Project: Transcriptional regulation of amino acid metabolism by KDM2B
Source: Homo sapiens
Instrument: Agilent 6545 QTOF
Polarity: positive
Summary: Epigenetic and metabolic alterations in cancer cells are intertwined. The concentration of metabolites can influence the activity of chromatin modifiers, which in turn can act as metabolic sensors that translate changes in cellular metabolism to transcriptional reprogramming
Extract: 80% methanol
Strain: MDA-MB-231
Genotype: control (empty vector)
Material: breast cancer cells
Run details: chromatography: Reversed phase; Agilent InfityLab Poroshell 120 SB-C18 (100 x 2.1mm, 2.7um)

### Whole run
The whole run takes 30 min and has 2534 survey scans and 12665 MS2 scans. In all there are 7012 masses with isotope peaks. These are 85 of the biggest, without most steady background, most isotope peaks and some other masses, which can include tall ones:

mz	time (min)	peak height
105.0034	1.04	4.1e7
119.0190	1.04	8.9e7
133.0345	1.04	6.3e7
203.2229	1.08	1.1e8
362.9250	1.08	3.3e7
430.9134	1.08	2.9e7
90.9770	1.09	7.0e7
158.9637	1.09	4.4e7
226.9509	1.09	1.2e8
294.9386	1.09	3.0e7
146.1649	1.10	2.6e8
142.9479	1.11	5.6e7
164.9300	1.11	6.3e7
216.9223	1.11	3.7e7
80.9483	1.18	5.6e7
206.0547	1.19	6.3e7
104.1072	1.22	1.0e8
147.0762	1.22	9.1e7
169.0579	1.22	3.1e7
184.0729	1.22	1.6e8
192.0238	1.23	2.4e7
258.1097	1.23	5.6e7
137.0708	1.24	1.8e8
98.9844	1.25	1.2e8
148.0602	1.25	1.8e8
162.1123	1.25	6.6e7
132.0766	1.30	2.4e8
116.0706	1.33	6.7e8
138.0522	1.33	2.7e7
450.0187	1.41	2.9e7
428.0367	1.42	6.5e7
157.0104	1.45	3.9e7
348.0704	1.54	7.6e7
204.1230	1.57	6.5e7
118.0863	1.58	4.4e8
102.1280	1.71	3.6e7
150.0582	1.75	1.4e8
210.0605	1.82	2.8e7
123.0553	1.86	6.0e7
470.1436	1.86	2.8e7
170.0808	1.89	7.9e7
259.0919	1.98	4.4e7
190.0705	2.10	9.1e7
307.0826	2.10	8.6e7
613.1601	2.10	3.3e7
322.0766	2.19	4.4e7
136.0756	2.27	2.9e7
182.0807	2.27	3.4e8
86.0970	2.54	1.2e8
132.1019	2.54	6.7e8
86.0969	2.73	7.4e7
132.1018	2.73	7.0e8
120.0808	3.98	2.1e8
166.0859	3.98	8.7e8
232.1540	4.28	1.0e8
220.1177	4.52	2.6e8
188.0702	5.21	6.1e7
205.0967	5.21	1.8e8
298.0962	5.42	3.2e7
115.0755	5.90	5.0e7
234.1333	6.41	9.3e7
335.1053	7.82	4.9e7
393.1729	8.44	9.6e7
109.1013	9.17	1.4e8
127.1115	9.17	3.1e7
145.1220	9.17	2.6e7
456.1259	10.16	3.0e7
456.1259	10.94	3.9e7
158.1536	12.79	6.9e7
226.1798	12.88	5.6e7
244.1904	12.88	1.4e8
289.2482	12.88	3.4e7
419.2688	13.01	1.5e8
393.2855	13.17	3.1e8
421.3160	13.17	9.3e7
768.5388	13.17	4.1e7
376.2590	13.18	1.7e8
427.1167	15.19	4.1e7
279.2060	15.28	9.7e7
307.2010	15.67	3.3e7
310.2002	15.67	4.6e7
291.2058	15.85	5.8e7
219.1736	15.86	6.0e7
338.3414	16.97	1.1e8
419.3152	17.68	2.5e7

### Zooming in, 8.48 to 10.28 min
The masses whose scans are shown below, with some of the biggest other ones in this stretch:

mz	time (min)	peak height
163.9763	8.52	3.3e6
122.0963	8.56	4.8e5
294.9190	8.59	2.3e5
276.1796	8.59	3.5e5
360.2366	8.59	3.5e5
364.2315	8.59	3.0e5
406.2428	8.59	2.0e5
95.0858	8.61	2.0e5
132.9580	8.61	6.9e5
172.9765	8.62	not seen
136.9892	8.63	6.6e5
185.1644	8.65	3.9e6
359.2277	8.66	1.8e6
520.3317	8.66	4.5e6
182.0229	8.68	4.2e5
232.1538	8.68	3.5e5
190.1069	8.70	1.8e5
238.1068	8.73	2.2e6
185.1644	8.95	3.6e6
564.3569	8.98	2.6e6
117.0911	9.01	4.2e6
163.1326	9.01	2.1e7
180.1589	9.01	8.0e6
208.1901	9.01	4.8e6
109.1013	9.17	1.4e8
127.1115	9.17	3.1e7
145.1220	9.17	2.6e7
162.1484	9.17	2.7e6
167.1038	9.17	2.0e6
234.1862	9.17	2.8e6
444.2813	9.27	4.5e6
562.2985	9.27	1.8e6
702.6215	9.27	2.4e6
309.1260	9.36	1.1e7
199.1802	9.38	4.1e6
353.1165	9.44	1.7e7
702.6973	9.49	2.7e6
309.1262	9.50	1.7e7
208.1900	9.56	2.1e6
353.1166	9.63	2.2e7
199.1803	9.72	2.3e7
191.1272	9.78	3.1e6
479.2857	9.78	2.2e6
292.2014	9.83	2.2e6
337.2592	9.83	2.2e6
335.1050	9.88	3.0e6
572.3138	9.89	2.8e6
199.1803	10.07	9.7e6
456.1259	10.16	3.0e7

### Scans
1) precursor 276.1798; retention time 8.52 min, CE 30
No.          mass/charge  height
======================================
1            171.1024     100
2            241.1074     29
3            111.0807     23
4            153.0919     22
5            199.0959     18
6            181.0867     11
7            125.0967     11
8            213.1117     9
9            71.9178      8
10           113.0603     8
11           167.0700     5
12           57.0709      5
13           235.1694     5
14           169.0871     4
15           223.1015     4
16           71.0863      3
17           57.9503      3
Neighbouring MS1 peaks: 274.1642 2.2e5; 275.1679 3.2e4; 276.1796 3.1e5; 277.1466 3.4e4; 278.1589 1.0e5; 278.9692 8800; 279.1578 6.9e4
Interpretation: Ion C13H26NO5+, likely [M+NH4]+ of C13H22O5; structure open. Estimated probability 0.86.
Annotated peaks: 57.0709 = C4H9+; 111.0807 = C7H11O+; 113.0603 = C6H9O2+; 125.0967 = C8H13O+; 171.1024 = C9H15O3+; 181.0867 = C10H13O3+

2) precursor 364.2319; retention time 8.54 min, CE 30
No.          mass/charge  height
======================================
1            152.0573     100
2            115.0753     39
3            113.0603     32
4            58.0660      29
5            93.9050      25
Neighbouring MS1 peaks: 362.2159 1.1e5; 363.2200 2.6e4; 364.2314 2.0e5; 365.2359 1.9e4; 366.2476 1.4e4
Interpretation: Tentative composition C17H34NO7+. This ion alone may not settle the call. Some main peaks are unassigned, so the spectrum may be mixed.

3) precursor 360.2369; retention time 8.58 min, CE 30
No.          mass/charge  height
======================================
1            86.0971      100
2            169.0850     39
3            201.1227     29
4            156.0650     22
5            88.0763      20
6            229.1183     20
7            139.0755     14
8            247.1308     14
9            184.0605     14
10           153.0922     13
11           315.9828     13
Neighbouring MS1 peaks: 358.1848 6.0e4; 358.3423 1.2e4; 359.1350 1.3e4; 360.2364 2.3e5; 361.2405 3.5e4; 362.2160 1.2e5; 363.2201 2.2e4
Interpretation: Tentative composition C18H34NO6+. Estimated probability 0.83.
Structure candidates for C18H33NO6 [M+H]+, most likely first: CCC(C)C(C(=O)O)N(C(=O)CCCCCO)C(=O)CCCCCO (0.28); CC(C)CC(C(=O)O)N(C(=O)CCCCCO)C(=O)CCCCCO (in silico) (0.03); other (0.69)
Annotated peaks: 86.0971 = C5H12N+; 88.0763 = C4H10NO+; 139.0755 = C8H11O2+; 153.0922 = C9H13O2+; 184.0605 = C8H10NO4+

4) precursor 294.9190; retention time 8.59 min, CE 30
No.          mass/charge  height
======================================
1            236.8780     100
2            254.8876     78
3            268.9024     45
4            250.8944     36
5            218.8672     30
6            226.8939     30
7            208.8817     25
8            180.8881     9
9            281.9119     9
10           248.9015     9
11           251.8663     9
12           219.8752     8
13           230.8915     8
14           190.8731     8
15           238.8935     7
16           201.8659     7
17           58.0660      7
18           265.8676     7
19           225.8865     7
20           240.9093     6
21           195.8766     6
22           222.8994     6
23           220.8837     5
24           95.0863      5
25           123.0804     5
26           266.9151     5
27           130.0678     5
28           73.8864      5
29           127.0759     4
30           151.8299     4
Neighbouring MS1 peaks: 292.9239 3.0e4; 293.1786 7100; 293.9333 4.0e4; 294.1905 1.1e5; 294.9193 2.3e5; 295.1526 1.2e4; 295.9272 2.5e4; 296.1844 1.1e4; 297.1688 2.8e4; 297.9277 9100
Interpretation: Reads as inorganic or metal-containing ion. Estimated probability 0.80.

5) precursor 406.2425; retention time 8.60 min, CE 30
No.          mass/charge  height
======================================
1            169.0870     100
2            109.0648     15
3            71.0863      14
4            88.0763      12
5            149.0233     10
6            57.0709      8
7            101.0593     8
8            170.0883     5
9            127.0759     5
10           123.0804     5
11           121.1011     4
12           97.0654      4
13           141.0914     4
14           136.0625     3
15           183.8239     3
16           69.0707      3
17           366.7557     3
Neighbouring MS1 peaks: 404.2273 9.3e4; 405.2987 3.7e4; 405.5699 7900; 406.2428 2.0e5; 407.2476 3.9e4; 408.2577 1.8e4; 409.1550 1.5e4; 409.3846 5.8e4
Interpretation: Ranked ion formulas (unconfirmed): C19H36NO8+ 0.70. If C19H36NO8+: peaks explained: 169.0870 C9H13O3+, 149.0233 C8H5O3+, 127.0759 C7H11O2+, 123.0804 C8H11O+, 121.1011 C9H13+, 109.0648 C7H9O+, 101.0593 C5H9O2+, 97.0654 C6H9O+, 71.0863 C5H11+, 57.0709 C4H9+.

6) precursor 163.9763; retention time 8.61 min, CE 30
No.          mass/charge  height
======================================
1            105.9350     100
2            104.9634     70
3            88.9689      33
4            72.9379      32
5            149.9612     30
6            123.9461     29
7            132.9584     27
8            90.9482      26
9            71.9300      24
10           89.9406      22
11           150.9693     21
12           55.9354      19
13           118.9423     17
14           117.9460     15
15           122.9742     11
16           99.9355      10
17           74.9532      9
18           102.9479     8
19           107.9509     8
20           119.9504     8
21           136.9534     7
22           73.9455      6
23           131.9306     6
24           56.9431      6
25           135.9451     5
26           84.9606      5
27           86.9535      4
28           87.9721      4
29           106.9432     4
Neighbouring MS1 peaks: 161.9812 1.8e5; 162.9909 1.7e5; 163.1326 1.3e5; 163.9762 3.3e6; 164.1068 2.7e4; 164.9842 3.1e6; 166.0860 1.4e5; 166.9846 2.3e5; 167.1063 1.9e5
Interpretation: Reads as inorganic or metal-containing ion. Estimated probability 0.80.

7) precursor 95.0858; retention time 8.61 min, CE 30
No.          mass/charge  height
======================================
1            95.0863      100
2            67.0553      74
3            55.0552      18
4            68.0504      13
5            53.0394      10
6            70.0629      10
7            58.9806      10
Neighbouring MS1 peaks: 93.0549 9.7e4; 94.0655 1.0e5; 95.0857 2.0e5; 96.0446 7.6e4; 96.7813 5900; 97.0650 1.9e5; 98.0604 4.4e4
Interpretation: Losses from the precursor: C2H4 to 67.0553, C3H6 to 53.0394.

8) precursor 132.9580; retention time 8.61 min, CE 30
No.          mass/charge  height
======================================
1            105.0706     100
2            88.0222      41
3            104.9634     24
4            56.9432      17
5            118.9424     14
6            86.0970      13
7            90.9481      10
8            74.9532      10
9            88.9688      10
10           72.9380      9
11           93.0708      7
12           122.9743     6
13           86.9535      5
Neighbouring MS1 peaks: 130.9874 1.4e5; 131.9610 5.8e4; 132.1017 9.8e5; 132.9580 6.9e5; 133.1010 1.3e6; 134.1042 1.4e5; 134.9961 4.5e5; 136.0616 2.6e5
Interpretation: Reads as inorganic or metal-containing ion. This scan alone may not settle the call. Estimated probability 0.78. The spectrum may be mixed.

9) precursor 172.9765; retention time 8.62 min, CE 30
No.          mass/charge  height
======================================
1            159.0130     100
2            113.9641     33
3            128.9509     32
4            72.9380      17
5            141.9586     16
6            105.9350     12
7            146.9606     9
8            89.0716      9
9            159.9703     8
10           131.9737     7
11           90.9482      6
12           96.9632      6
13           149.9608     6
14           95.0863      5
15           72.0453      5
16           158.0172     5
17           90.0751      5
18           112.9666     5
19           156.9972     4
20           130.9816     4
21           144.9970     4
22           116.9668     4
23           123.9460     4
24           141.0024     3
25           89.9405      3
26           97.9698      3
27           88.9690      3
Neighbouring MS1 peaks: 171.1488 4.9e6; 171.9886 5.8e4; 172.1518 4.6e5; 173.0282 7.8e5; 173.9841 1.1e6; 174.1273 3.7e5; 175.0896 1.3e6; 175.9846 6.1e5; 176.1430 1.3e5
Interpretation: Reads as inorganic or metal-containing ion. Estimated probability 0.80.

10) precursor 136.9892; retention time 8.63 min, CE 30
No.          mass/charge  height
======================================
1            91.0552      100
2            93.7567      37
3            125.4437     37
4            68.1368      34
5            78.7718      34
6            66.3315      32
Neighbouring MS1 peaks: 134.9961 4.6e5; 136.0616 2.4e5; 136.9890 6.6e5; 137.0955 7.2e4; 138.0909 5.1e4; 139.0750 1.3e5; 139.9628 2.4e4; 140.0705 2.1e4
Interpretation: Probably not a sample metabolite as such: iron adduct ion, FeC2H9O3+. This scan alone may not settle the call. Estimated probability 0.93.

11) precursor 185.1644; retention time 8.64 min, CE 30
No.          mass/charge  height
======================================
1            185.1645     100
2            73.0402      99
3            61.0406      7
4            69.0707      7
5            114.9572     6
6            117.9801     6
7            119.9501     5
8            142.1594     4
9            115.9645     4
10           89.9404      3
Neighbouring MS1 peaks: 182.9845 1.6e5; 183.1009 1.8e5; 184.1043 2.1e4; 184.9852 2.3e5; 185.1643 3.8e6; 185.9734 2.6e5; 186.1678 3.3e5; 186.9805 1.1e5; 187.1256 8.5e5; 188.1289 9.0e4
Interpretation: Tentative composition C10H21N2O+. Estimated probability 0.59.
Annotated peaks: 69.0707 = C5H9+; 73.0402 = C2H5N2O+; 142.1594 = C9H20N+ (loss of HNCO); 185.1645 = C10H21N2O+ (precursor)

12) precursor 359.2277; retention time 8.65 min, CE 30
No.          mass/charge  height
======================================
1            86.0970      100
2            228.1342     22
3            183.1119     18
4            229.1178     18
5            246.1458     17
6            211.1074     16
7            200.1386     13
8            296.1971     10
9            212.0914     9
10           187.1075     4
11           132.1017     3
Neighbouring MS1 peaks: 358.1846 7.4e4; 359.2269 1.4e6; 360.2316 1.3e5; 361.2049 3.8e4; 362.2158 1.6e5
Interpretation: Tentatively Leu-Asn-Ile, CCC(C)C(NC(=O)C(CC(N)=O)NC(=O)C(N)CC(C)C)C(=O)O or a related isomer (C16H30N4O5, [M+H]+). Estimated probability 0.52.
Structure candidates for C16H30N4O5 [M+H]+, most likely first: Leu-Asn-Ile, CCC(C)C(NC(=O)C(CC(N)=O)NC(=O)C(N)CC(C)C)C(=O)O (0.17); Ile-Asn-Ile, CCC(C)C(N)C(=O)NC(CC(N)=O)C(=O)NC(C(=O)O)C(C)CC (0.12); Ile-Asn-Leu, CCC(C)C(N)C(=O)NC(CC(N)=O)C(=O)NC(CC(C)C)C(=O)O (0.07); Leu-Asn-Leu, CC(C)CC(N)C(=O)NC(CC(N)=O)C(=O)NC(CC(C)C)C(=O)O (0.06); other (0.58)
Annotated peaks: 86.0970 = C5H12N+; 187.1075 = C8H15N2O3+; 228.1342 = C10H18N3O3+; 246.1458 = C10H20N3O4+; 296.1971 = C15H26N3O3+ (loss of CH5NO2)

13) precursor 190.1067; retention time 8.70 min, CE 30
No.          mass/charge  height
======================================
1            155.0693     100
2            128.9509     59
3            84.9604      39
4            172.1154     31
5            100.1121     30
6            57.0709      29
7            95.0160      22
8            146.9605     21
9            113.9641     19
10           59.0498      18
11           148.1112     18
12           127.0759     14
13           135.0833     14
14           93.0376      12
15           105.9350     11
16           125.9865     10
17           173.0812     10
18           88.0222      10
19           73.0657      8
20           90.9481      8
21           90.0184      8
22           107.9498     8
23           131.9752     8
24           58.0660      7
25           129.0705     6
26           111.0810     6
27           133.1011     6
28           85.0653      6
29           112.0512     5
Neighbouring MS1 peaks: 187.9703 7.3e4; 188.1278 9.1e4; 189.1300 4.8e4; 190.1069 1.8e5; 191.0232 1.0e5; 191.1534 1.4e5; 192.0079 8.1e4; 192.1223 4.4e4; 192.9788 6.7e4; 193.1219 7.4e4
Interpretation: Composition C8H16NO4+; not identified further. Some main peaks are unassigned, so the spectrum may be mixed.

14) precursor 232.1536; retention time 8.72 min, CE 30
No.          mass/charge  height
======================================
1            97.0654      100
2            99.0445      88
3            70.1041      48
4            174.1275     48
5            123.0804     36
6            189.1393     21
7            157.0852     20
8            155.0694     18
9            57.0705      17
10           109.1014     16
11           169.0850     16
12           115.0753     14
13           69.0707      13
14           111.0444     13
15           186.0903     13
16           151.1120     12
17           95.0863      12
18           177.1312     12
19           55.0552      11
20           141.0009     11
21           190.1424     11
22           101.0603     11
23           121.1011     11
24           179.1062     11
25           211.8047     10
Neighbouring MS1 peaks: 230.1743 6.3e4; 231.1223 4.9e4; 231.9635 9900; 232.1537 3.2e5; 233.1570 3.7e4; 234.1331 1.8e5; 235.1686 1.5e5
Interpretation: Ion C11H22NO4+, likely [M+NH4]+ of C11H18O4; structure open. Estimated probability 0.83.
Annotated peaks: 55.0552 = C4H7+; 57.0705 = C4H9+; 69.0707 = C5H9+; 95.0863 = C7H11+; 97.0654 = C6H9O+; 99.0445 = C5H7O2+; 101.0603 = C5H9O2+; 109.1014 = C8H13+; 111.0444 = C6H7O2+; 115.0753 = C6H11O2+; 121.1011 = C9H13+; 123.0804 = C8H11O+; 151.1120 = C10H15O+

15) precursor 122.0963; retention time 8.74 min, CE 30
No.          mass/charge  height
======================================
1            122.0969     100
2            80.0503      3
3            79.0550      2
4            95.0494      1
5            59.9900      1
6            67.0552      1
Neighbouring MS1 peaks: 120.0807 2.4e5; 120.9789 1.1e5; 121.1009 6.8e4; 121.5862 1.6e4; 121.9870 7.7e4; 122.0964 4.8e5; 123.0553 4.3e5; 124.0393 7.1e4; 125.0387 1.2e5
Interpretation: Composition C8H12N+; not identified further. Estimated probability 0.92.
Structure candidates for C8H11N [M+H]+, most likely first: 2-prop-2-enyl-1,4-dihydropyridine, C=CCC1=CCC=CN1 (0.26); N-[(1Z)-3-methylbuta-1,3-dienyl]prop-2-en-1-imine, C=CC=NC=CC(=C)C (0.03); 8-methyl-1-azabicyclo[4.2.0]octa-2,4-diene, CC1CC2C=CC=CN12 (0.03); other (0.68)
Annotated peaks: 67.0552 = C5H7+ (loss of C3H5N); 79.0550 = C6H7+ (loss of C2H5N); 80.0503 = C5H6N+ (loss of C3H6); 122.0969 = C8H12N+ (precursor)

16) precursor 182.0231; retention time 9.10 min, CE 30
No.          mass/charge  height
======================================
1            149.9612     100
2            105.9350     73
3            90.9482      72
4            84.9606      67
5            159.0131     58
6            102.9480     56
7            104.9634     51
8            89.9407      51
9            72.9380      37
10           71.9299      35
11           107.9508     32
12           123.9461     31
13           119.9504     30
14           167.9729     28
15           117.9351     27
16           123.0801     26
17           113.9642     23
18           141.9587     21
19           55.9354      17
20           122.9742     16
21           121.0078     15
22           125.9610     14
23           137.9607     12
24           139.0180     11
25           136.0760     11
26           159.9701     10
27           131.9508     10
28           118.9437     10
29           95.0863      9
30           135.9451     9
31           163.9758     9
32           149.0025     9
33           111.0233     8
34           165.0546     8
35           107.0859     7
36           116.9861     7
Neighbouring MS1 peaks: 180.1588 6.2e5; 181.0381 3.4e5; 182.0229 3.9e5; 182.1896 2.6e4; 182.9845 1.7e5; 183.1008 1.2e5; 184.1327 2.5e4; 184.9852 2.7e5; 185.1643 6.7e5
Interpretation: Reads as inorganic or metal-containing ion. Estimated probability 0.80.

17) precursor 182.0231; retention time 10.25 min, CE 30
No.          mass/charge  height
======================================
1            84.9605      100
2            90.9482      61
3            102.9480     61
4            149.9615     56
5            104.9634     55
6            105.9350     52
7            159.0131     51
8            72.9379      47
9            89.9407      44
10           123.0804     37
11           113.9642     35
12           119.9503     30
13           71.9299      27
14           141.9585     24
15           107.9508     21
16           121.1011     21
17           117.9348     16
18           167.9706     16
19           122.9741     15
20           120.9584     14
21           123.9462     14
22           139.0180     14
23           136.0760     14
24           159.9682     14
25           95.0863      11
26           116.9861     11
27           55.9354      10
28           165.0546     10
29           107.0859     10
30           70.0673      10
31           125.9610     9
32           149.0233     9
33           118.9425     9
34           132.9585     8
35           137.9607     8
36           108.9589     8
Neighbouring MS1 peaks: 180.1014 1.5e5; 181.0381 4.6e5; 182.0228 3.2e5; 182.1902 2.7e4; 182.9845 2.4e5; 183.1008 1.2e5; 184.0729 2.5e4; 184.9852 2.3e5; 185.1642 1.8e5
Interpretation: Reads as inorganic or metal-containing ion. Estimated probability 0.80.

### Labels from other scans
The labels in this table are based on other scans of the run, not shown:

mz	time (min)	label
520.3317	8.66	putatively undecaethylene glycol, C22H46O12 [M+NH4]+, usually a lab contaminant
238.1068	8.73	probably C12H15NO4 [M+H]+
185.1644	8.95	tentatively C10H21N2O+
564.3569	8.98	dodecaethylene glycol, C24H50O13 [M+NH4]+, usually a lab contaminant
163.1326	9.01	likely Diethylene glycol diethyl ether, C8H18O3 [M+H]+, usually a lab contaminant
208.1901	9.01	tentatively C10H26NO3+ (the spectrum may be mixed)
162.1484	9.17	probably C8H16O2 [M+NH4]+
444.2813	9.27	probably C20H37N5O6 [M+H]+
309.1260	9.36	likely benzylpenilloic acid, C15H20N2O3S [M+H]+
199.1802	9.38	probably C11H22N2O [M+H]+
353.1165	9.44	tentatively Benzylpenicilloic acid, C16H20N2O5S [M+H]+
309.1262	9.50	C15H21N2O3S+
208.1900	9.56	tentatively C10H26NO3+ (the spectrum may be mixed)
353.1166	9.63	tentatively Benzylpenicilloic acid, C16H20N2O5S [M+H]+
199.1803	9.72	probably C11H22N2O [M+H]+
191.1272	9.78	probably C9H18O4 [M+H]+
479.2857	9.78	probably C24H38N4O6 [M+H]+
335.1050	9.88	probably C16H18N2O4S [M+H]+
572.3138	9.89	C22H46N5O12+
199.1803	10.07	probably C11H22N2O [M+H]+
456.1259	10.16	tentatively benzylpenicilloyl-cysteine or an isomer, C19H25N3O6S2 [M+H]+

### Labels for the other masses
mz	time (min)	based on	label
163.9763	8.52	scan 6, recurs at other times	probably an inorganic or metal-containing ion (perhaps background, or a peak's tail)
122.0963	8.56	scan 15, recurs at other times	C8H12N+ (perhaps background, or a peak's tail)
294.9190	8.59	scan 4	probably an inorganic or metal-containing ion
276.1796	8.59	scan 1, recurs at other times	probably C13H22O5 [M+NH4]+ (perhaps background, or a peak's tail)
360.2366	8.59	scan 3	tentatively C18H34NO6+
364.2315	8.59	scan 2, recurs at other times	tentatively C17H34NO7+ (the spectrum may be mixed) (perhaps background, or a peak's tail)
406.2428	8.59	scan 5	unlabelled
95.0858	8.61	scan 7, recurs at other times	unlabelled (perhaps background, or a peak's tail)
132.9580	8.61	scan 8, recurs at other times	probably an inorganic or metal-containing ion (perhaps background, or a peak's tail)
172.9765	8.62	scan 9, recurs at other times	probably an inorganic or metal-containing ion (not in the survey scan, so doubtful) (perhaps background, or a peak's tail)
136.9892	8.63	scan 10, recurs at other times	probably an iron adduct ion (perhaps background, or a peak's tail)
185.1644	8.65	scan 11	tentatively C10H21N2O+
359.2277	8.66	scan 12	tentatively Leu-Asn-Ile or an isomer, C16H30N4O5 [M+H]+
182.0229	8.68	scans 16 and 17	probably an inorganic or metal-containing ion
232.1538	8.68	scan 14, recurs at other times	probably C11H18O4 [M+NH4]+ (perhaps background, or a peak's tail)
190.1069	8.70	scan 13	probably C8H16NO4+ (the spectrum may be mixed)
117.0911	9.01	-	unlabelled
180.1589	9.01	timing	probably [M+NH4]+ of the molecule that gives 163.1326 (likely Diethylene glycol diethyl ether), usually a lab contaminant
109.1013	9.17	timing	probably [M+H-2H2O]+ of the molecule that gives 162.1484 (C8H16O2)
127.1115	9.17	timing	probably [M+H-H2O]+ of the molecule that gives 162.1484 (C8H16O2)
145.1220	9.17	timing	probably [M+H]+ of the molecule that gives 162.1484 (C8H16O2)
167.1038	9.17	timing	probably [M+Na]+ of the molecule that gives 162.1484 (C8H16O2)
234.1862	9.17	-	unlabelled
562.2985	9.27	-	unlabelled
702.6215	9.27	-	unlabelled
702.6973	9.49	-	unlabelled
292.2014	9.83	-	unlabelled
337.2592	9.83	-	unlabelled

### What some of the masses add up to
- At 9.01 min, 2 masses probably come from one molecule, likely Diethylene glycol diethyl ether (C8H18O3), usually a lab contaminant: 163.1326 [M+H]+ and 180.1589 [M+NH4]+.
- At 9.17 min, 5 masses probably come from one molecule, C8H16O2: 162.1484 [M+NH4]+, 145.1220 [M+H]+, 167.1038 [M+Na]+, 127.1115 [M+H-H2O]+ and 109.1013 [M+H-2H2O]+.